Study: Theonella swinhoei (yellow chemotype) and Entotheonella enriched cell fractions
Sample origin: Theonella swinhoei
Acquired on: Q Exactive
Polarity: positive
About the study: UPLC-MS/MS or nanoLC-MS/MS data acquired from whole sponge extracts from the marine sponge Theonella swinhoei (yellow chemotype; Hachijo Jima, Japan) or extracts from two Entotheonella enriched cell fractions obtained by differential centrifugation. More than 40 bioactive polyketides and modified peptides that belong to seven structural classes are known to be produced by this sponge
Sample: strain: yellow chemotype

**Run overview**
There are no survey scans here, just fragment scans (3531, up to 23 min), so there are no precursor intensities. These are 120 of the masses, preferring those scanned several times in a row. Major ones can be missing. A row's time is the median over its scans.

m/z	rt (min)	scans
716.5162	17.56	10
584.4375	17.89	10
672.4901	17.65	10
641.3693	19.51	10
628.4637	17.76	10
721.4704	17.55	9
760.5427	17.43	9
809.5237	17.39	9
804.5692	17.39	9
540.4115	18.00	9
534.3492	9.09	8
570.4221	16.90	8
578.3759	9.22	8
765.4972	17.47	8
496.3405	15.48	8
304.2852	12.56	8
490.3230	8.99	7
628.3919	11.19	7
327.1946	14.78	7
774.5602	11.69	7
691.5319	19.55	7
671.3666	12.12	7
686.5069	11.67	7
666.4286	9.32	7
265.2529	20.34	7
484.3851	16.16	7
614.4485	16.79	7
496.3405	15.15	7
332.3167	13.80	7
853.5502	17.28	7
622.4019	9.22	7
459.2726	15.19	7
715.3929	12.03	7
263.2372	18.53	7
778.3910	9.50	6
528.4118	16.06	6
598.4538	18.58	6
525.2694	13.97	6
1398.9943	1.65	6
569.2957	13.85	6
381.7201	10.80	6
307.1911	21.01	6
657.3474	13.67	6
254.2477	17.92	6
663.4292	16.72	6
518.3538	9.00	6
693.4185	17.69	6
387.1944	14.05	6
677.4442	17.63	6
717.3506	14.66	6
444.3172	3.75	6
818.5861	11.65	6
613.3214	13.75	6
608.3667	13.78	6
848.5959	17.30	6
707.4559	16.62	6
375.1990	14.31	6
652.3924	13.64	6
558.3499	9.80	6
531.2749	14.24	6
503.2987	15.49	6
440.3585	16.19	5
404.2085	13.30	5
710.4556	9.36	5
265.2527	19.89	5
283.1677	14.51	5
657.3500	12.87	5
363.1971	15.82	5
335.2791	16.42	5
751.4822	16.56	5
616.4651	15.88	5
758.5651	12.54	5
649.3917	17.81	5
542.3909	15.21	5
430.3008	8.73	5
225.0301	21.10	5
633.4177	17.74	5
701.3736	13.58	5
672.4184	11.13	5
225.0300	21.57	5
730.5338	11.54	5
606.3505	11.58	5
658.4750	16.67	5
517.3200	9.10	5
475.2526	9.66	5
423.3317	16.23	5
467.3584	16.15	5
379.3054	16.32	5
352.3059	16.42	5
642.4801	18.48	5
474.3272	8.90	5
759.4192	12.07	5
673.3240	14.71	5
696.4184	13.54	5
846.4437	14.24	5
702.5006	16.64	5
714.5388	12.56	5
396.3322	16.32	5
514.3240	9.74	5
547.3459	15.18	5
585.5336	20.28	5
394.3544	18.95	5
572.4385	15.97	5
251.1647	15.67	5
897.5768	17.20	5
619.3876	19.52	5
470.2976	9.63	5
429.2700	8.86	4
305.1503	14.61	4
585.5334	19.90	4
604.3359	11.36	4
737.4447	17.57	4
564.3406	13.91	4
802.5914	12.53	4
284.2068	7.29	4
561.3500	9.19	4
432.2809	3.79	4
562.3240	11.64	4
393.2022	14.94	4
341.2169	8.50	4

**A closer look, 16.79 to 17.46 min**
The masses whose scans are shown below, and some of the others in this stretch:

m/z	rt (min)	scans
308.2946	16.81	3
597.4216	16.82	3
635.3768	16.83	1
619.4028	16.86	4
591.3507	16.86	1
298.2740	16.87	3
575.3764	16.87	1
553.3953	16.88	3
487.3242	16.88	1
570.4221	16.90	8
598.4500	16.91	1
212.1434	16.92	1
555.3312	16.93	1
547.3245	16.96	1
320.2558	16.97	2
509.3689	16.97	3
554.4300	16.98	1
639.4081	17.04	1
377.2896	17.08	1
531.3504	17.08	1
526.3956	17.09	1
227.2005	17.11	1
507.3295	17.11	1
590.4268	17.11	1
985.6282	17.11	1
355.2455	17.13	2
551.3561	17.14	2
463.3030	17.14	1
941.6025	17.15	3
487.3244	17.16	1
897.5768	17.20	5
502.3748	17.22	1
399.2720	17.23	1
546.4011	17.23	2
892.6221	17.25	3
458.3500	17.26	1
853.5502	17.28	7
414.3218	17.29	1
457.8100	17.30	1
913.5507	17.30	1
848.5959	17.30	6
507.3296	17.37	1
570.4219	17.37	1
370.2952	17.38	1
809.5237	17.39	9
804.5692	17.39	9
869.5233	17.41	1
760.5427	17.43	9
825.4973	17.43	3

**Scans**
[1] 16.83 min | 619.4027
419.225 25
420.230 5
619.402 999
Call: Tentatively CCCCCCCCCCCC(=O)OCCOCCOCCOCCOCCOCCOCCOCCOCCO or a related isomer (C30H60O11, [M+Na]+). Class: Fatty Acyls. This ion alone may not settle the call.
Annotated peaks: 619.402 = precursor; 419.225 = C18H36NaO9+

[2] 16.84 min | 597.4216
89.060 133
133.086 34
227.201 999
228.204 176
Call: Comes out with scan 1, and together they fit one molecule, C30H60O11, as [M+Na]+ there and [M+H]+ here. Likely CCCCCCCCCCCC(=O)OCCOCCOCCOCCOCCOCCOCCOCCOCCO or a close isomer (C30H60O11, [M+H]+). Class: Fatty Acyls.
Annotated peaks: 227.201 = C14H27O2+; 89.060 = C4H9O2+

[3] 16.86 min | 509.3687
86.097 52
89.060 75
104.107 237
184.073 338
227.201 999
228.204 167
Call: Low-mass fragments fit 104.107 C5H14NO+, 89.060 C4H9O2+, 86.097 C5H12N+.

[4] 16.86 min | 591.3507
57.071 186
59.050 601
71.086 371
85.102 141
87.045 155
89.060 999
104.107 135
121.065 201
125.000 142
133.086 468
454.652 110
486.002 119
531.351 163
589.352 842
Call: Tentatively CCCCCCCCCCCC(=O)OCCOCCOCCOCCOCCOCCOCCOCCO or a related isomer (C28H56O10, [M+K]+). Class: Fatty Acyls. This ion alone may not settle the call.
Annotated peaks: 125.000 = C4H6KO2+; 121.065 = C8H9O+; 89.060 = C4H9O2+; 87.045 = C4H7O2+; 85.102 = C6H13+; 71.086 = C5H11+; 59.050 = C3H7O+; 57.071 = C4H9+

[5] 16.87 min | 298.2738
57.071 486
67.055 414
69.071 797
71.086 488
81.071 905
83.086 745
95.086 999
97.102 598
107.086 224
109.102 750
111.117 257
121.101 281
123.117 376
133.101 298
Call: Composition C18H36NO2+; not identified further.
Annotated peaks: 123.117 = C9H15+; 121.101 = C9H13+; 111.117 = C8H15+; 109.102 = C8H13+; 107.086 = C8H11+; 97.102 = C7H13+; 95.086 = C7H11+; 83.086 = C6H11+; 81.071 = C6H9+; 71.086 = C5H11+; 69.071 = C5H9+; 67.055 = C5H7+; 57.071 = C4H9+

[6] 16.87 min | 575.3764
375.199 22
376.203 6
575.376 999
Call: Appears at about the same time as scan 4, and the two masses fit one molecule, C28H56O10, as [M+K]+ there and [M+Na]+ here. The ion is then C28H56NaO10+.
Annotated peaks: 575.376 = precursor; 375.199 = C16H32NaO8+

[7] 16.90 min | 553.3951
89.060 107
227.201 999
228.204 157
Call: Elutes with scan 4, and together they fit one molecule, C28H56O10, as [M+K]+ there and [M+H]+ here. So this ion is probably C28H57O10+.
Annotated peaks: 227.201 = C14H27O2+; 89.060 = C4H9O2+

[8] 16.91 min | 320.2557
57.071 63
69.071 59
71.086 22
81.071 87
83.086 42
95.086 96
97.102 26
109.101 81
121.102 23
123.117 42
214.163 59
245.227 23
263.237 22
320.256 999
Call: Composition C18H35NNaO2+; not identified further. This ion alone may not settle the call.
Annotated peaks: 320.256 = precursor; 263.237 = C18H31O+; 245.227 = C18H29+; 123.117 = C9H15+; 121.102 = C9H13+; 109.101 = C8H13+; 97.102 = C7H13+; 95.086 = C7H11+; 83.086 = C6H11+; 81.071 = C6H9+; 71.086 = C5H11+; 69.071 = C5H9+; 57.071 = C4H9+

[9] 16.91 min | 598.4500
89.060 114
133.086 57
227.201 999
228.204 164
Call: Tentative formulas, best first: C37H60NO5+, score 0.09. Low-mass fragments fit 89.060 C4H9O2+.

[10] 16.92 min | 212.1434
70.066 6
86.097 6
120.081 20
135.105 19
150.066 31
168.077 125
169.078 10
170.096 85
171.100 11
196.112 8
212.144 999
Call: Composition C15H18N+; not identified further.

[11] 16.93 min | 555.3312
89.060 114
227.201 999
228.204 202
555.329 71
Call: Tentative formulas, best first: C33H47O7+, score 0.61. Low-mass fragments fit 89.060 C4H9O2+.

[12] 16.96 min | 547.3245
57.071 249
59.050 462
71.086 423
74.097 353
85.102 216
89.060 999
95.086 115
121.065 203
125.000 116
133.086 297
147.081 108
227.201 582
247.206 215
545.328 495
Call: C24H52O11P+; most likely C24H51O11P as [M+H]+. No structure assigned. A better scan would help confirm this.
Structure candidates for C24H51O11P [M+H]+, most likely first: CCCCCCCCCCOCCOCCOCCOCCOCCOCCOCCOP(=O)(O)O (in silico), p=17%; none of these, p=83%
Annotated peaks: 247.206 = C17H27O+; 227.201 = C14H27O2+; 147.081 = C10H11O+; 125.000 = C2H6O4P+; 121.065 = C8H9O+; 95.086 = C7H11+; 89.060 = C4H9O2+; 85.102 = C6H13+; 71.086 = C5H11+; 59.050 = C3H7O+; 57.071 = C4H9+

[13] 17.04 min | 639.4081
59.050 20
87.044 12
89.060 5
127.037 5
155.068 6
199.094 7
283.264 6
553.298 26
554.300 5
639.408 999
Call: Tentatively Nonoxynol-9, CCCCCCCCCc1ccc(OCCOCCOCCOCCOCCOCCOCCOCCOCCO)cc1 or a related isomer (C33H60O10, [M+Na]+). This ion alone may not settle the call.
Annotated peaks: 639.408 = precursor; 553.298 = C27H46NaO10+ (loss of C6H14); 283.264 = C18H35O2+; 199.094 = C8H16NaO4+; 155.068 = C6H12NaO3+; 127.037 = C4H8NaO3+; 89.060 = C4H9O2+; 87.044 = C4H7O2+; 59.050 = C3H7O+

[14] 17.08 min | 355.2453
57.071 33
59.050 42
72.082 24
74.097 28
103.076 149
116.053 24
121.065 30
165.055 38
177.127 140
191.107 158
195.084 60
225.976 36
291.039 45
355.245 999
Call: Low-mass fragments fit 103.076 C5H11O2+, 74.097 C4H12N+, 72.082 C4H10N+, 59.050 C3H7O+, 57.071 C4H9+.

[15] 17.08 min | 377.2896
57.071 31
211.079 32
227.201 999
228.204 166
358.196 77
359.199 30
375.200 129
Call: Tentative formulas, best first: C20H41O6+, score 0.37.

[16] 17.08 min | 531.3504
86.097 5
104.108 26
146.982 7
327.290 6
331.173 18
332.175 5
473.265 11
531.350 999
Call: Low-mass fragments fit 104.108 C5H14NO+, 86.097 C5H12N+.

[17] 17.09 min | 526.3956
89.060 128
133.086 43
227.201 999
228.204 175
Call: Tentatively CCCCCCCCCCCC(=O)OCCOCCOCCOCCOCCOCCOCCO or a related isomer (C26H52O9, [M+NH4]+).
Structure candidates for C26H52O9 [M+NH4]+, most likely first: CCCCCCCCCCCC(=O)OCCOCCOCCOCCOCCOCCOCCO, p=40%; none of these, p=60%
Annotated peaks: 227.201 = C14H27O2+; 89.060 = C4H9O2+

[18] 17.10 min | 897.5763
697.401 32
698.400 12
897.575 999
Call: Tentatively CCCCCCCCCCCC(=O)OCCOCCOCCOCCOCCOCCOCCOCCOCCOCCOCCOCCOCCOCCOCCOC or a related isomer (C43H86O17, [M+Na]+). This ion alone may not settle the call.
Annotated peaks: 897.575 = precursor; 697.401 = C31H62NaO15+

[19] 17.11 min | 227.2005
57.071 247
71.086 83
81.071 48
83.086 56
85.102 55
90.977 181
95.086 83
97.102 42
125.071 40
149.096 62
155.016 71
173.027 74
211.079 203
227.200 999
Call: Composition C14H27O2+; not identified further.
Annotated peaks: 227.200 = precursor; 97.102 = C7H13+; 95.086 = C7H11+; 85.102 = C6H13+; 83.086 = C6H11+; 81.071 = C6H9+; 71.086 = C5H11+; 57.071 = C4H9+

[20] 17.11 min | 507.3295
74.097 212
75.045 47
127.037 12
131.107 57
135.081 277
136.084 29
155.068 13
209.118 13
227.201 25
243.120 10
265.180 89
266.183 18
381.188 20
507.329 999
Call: Tentative composition C27H48NaO7+. This ion alone may not settle the call.
Annotated peaks: 507.329 = precursor; 227.201 = C14H27O2+; 209.118 = C12H17O3+; 155.068 = C6H12NaO3+; 135.081 = C9H11O+; 131.107 = C7H15O2+; 127.037 = C4H8NaO3+; 75.045 = C3H7O2+

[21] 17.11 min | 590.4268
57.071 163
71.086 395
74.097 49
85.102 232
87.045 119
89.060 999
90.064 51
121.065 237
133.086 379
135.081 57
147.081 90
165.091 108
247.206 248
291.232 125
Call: Tentatively CCCCCCCCCc1ccc(OCCOCCOCCOCCOCCOCCOCCOCCO)cc1 or a related isomer (C31H56O9, [M+NH4]+). Class: Phenol ethers.
Structure candidates for C31H56O9 [M+NH4]+, most likely first: CCCCCCCCCc1ccc(OCCOCCOCCOCCOCCOCCOCCOCCO)cc1, p=25%; CCCCCCC(C)(C)c1ccc(OCCOCCOCCOCCOCCOCCOCCOCCO)cc1, p=7%; CCC(C)CCC(CC)c1ccc(OCCOCCOCCOCCOCCOCCOCCOCCO)cc1, p=3%; none of these, p=65%
Annotated peaks: 291.232 = C19H31O2+; 247.206 = C17H27O+; 165.091 = C10H13O2+; 147.081 = C10H11O+; 135.081 = C9H11O+; 121.065 = C8H9O+; 87.045 = C4H7O2+; 85.102 = C6H13+; 71.086 = C5H11+; 57.071 = C4H9+

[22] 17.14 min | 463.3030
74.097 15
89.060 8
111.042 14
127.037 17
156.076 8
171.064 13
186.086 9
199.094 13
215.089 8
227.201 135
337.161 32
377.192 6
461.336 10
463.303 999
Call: Low-mass fragments fit 89.060 C4H9O2+, 74.097 C4H12N+.

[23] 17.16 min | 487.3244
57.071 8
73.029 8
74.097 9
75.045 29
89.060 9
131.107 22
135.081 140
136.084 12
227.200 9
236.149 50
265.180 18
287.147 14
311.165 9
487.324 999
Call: C24H48NaO8+; most likely C24H48O8 as [M+Na]+. No structure assigned. This ion alone may not settle the call.
Annotated peaks: 487.324 = precursor; 287.147 = C12H24NaO6+; 135.081 = C9H11O+; 131.107 = C7H15O2+; 89.060 = C4H9O2+; 75.045 = C3H7O2+; 73.029 = C3H5O2+; 57.071 = C4H9+

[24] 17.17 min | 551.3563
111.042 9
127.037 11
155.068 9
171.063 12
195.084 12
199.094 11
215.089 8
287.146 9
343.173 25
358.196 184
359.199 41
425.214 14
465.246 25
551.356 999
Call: Tentative composition C29H52NaO8+.
Annotated peaks: 551.356 = precursor; 465.246 = C23H38NaO8+ (loss of C6H14); 343.173 = C15H28NaO7+; 287.146 = C12H24NaO6+; 215.089 = C8H16NaO5+; 199.094 = C8H16NaO4+; 171.063 = C6H12NaO4+; 155.068 = C6H12NaO3+; 127.037 = C4H8NaO3+; 111.042 = C4H8NaO2+

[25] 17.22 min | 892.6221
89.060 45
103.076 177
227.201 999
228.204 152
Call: Elutes with scan 18, and the two masses fit one molecule, C43H86O17, as [M+Na]+ there and [M+NH4]+ here. Tentatively CCCCCCCCCCCC(=O)OCCOCCOCCOCCOCCOCCOCCOCCOCCOCCOCCOCCOCCOCCOCCOC or a related isomer (C43H86O17, [M+NH4]+).
Annotated peaks: 227.201 = C14H27O2+; 103.076 = C5H11O2+; 89.060 = C4H9O2+

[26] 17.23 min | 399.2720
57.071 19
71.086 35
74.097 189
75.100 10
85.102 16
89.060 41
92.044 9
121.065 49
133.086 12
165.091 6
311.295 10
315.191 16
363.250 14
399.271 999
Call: Low-mass fragments fit 121.065 C8H9O+, 89.060 C4H9O2+, 85.102 C6H13+, 74.097 C4H12N+, 71.086 C5H11+, 57.071 C4H9+.

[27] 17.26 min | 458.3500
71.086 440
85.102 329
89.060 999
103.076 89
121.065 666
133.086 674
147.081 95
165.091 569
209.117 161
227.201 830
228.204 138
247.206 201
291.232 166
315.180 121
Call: Composition C25H48NO6+; not identified further. Class: Benzene and substituted derivatives.
Annotated peaks: 315.180 = C16H27O6+; 247.206 = C17H27O+; 227.201 = C14H27O2+; 209.117 = C12H17O3+; 165.091 = C10H13O2+; 147.081 = C10H11O+; 121.065 = C8H9O+; 103.076 = C5H11O2+; 85.102 = C6H13+; 71.086 = C5H11+

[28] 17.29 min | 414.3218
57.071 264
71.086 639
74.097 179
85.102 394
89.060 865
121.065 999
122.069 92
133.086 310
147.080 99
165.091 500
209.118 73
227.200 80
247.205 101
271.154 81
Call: Composition C23H44NO5+; not identified further.
Annotated peaks: 271.154 = C14H23O5+; 227.200 = C14H27O2+; 209.118 = C12H17O3+; 165.091 = C10H13O2+; 147.080 = C10H11O+; 121.065 = C8H9O+; 85.102 = C6H13+; 71.086 = C5H11+; 57.071 = C4H9+

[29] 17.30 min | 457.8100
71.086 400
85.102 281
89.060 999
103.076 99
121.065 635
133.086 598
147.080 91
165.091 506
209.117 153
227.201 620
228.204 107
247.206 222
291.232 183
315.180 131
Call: Low-mass fragments fit 103.076 C5H11O2+, 89.060 C4H9O2+, 85.102 C6H13+, 71.086 C5H11+.

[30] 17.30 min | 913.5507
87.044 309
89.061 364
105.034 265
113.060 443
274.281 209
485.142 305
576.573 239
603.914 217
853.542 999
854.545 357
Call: Tentative composition C43H86KO17+. This ion alone may not settle the call.

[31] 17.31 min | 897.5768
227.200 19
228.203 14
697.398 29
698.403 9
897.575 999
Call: Tentative composition C43H86NaO17+. This ion alone may not settle the call.

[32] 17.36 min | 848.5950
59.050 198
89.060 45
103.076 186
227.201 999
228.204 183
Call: Likely CCCCCCCCCCCC(=O)OCCOCCOCCOCCOCCOCCOCCOCCOCCOCCOCCOCCOCCOCCOC or a close isomer (C41H82O16, [M+NH4]+).
Annotated peaks: 227.201 = C14H27O2+; 103.076 = C5H11O2+; 89.060 = C4H9O2+; 59.050 = C3H7O+

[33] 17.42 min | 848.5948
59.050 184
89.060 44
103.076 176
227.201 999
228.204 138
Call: Likely CCCCCCCCCCCC(=O)OCCOCCOCCOCCOCCOCCOCCOCCOCCOCCOCCOCCOCCOCCOC or a close isomer (C41H82O16, [M+NH4]+).
Annotated peaks: 227.201 = C14H27O2+; 103.076 = C5H11O2+; 89.060 = C4H9O2+; 59.050 = C3H7O+

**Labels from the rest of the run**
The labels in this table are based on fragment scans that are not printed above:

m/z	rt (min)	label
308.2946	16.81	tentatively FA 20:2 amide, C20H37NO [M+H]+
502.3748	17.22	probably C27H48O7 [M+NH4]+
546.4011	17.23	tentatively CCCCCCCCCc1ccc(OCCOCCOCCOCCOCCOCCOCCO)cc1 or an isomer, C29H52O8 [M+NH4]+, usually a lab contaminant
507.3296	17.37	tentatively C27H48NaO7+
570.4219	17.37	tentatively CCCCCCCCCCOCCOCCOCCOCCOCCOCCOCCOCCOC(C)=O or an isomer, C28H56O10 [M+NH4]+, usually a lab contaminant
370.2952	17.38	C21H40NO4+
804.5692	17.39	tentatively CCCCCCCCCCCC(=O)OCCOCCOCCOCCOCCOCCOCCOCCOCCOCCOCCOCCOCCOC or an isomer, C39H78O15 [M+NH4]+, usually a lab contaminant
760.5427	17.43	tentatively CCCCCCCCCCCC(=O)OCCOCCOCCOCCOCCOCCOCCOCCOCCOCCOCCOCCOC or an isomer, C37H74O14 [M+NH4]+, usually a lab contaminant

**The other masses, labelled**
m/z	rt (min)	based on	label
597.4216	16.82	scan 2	likely CCCCCCCCCCCC(=O)OCCOCCOCCOCCOCCOCCOCCOCCOCCO or an isomer, C30H60O11 [M+H]+, usually a lab contaminant
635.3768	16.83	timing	probably [M+K]+ of the molecule that gives 597.4216 (likely CCCCCCCCCCCC(=O)OCCOCCOCCOCCOCCOCCOCCOCCOCCO or an isomer), usually a lab contaminant
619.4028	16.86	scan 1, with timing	probably [M+Na]+ of the molecule that gives 597.4216 (likely CCCCCCCCCCCC(=O)OCCOCCOCCOCCOCCOCCOCCOCCOCCO or an isomer), usually a lab contaminant
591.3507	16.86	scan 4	tentatively CCCCCCCCCCCC(=O)OCCOCCOCCOCCOCCOCCOCCOCCO or an isomer, C28H56O10 [M+K]+, usually a lab contaminant
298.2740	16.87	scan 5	C18H36NO2+
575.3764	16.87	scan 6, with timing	probably [M+Na]+ of the molecule that gives 591.3507 (tentatively CCCCCCCCCCCC(=O)OCCOCCOCCOCCOCCOCCOCCOCCO or an isomer), usually a lab contaminant
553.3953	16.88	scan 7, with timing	probably [M+H]+ of the molecule that gives 591.3507 (tentatively CCCCCCCCCCCC(=O)OCCOCCOCCOCCOCCOCCOCCOCCO or an isomer), usually a lab contaminant
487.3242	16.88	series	likely an ethoxylated polymer, in a series with steps of C2H4O
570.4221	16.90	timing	probably [M+NH4]+ of the molecule that gives 591.3507 (tentatively CCCCCCCCCCCC(=O)OCCOCCOCCOCCOCCOCCOCCOCCO or an isomer), usually a lab contaminant
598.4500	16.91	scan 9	no label
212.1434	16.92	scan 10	probably C15H18N+
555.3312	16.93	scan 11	no label
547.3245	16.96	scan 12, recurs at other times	probably C24H51O11P [M+H]+ (perhaps background, or a peak's tail)
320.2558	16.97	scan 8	probably C18H35NNaO2+
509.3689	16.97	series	likely an ethoxylated polymer, in a series with steps of C2H4O
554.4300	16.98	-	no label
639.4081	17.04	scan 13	tentatively Nonoxynol-9 or an isomer, C33H60O10 [M+Na]+, usually a lab contaminant
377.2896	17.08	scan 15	no label
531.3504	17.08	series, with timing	probably [M+Na]+ of the molecule that gives 526.3956 (tentatively CCCCCCCCCCCC(=O)OCCOCCOCCOCCOCCOCCOCCO or an isomer), usually a lab contaminant
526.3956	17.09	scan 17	tentatively CCCCCCCCCCCC(=O)OCCOCCOCCOCCOCCOCCOCCO or an isomer, C26H52O9 [M+NH4]+, usually a lab contaminant
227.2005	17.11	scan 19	C14H27O2+
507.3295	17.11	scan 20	tentatively C27H48NaO7+
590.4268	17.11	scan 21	tentatively CCCCCCCCCc1ccc(OCCOCCOCCOCCOCCOCCOCCOCCO)cc1 or an isomer, C31H56O9 [M+NH4]+, usually a lab contaminant
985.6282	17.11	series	likely an ethoxylated polymer, in a series with steps of C2H4O
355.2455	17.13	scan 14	no label
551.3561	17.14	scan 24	tentatively C29H52NaO8+
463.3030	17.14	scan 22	no label
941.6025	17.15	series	likely an ethoxylated polymer, in a series with steps of C2H4O
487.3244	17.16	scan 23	probably C24H48O8 [M+Na]+, in a PEG-type series, so probably a contaminant
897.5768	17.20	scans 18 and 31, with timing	probably [M+Na]+ of the molecule that gives 892.6221 (C43H86O17), usually a lab contaminant
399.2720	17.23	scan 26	no label
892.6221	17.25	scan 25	tentatively CCCCCCCCCCCC(=O)OCCOCCOCCOCCOCCOCCOCCOCCOCCOCCOCCOCCOCCOCCOCCOC or an isomer, C43H86O17 [M+NH4]+, usually a lab contaminant
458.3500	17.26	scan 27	C25H48NO6+
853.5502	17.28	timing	probably [M+Na]+ of the molecule that gives 848.5959 (C41H82O16), usually a lab contaminant
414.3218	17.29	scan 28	C23H44NO5+
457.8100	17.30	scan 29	no label
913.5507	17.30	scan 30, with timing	probably [M+K]+ of the molecule that gives 892.6221 (C43H86O17), usually a lab contaminant
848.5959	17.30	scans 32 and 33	likely CCCCCCCCCCCC(=O)OCCOCCOCCOCCOCCOCCOCCOCCOCCOCCOCCOCCOCCOCCOC or an isomer, C41H82O16 [M+NH4]+, usually a lab contaminant
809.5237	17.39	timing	probably [M+Na]+ of the molecule that gives 804.5692 (C39H78O15), usually a lab contaminant
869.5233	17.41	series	likely an ethoxylated polymer, in a series with steps of C2H4O
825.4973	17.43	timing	probably [M+K]+ of the molecule that gives 804.5692 (C39H78O15), usually a lab contaminant

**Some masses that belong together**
- At 16.82 min, 3 masses probably come from one molecule, likely CCCCCCCCCCCC(=O)OCCOCCOCCOCCOCCOCCOCCOCCOCCO or an isomer (C30H60O11), usually a lab contaminant: 597.4216 [M+H]+, 619.4028 [M+Na]+ and 635.3768 [M+K]+.
- At 16.86 min, 4 masses probably come from one molecule, tentatively CCCCCCCCCCCC(=O)OCCOCCOCCOCCOCCOCCOCCOCCO or an isomer (C28H56O10), usually a lab contaminant: 591.3507 [M+K]+, 553.3953 [M+H]+, 575.3764 [M+Na]+ and 570.4221 [M+NH4]+.
- At 17.09 min, 2 masses probably come from one molecule, tentatively CCCCCCCCCCCC(=O)OCCOCCOCCOCCOCCOCCOCCO or an isomer (C26H52O9), usually a lab contaminant: 526.3956 [M+NH4]+ and 531.3504 [M+Na]+.
- At 17.25 min, 3 masses probably come from one molecule, tentatively CCCCCCCCCCCC(=O)OCCOCCOCCOCCOCCOCCOCCOCCOCCOCCOCCOCCOCCOCCOCCOC or an isomer (C43H86O17), usually a lab contaminant: 892.6221 [M+NH4]+, 897.5768 [M+Na]+ and 913.5507 [M+K]+.
- At 17.30 min, 2 masses probably come from one molecule, likely CCCCCCCCCCCC(=O)OCCOCCOCCOCCOCCOCCOCCOCCOCCOCCOCCOCCOCCOCCOC or an isomer (C41H82O16), usually a lab contaminant: 848.5959 [M+NH4]+ and 853.5502 [M+Na]+.
- At 17.39 min, 3 masses probably come from one molecule, tentatively CCCCCCCCCCCC(=O)OCCOCCOCCOCCOCCOCCOCCOCCOCCOCCOCCOCCOCCOC or an isomer (C39H78O15), usually a lab contaminant: 804.5692 [M+NH4]+, 809.5237 [M+Na]+ and 825.4973 [M+K]+.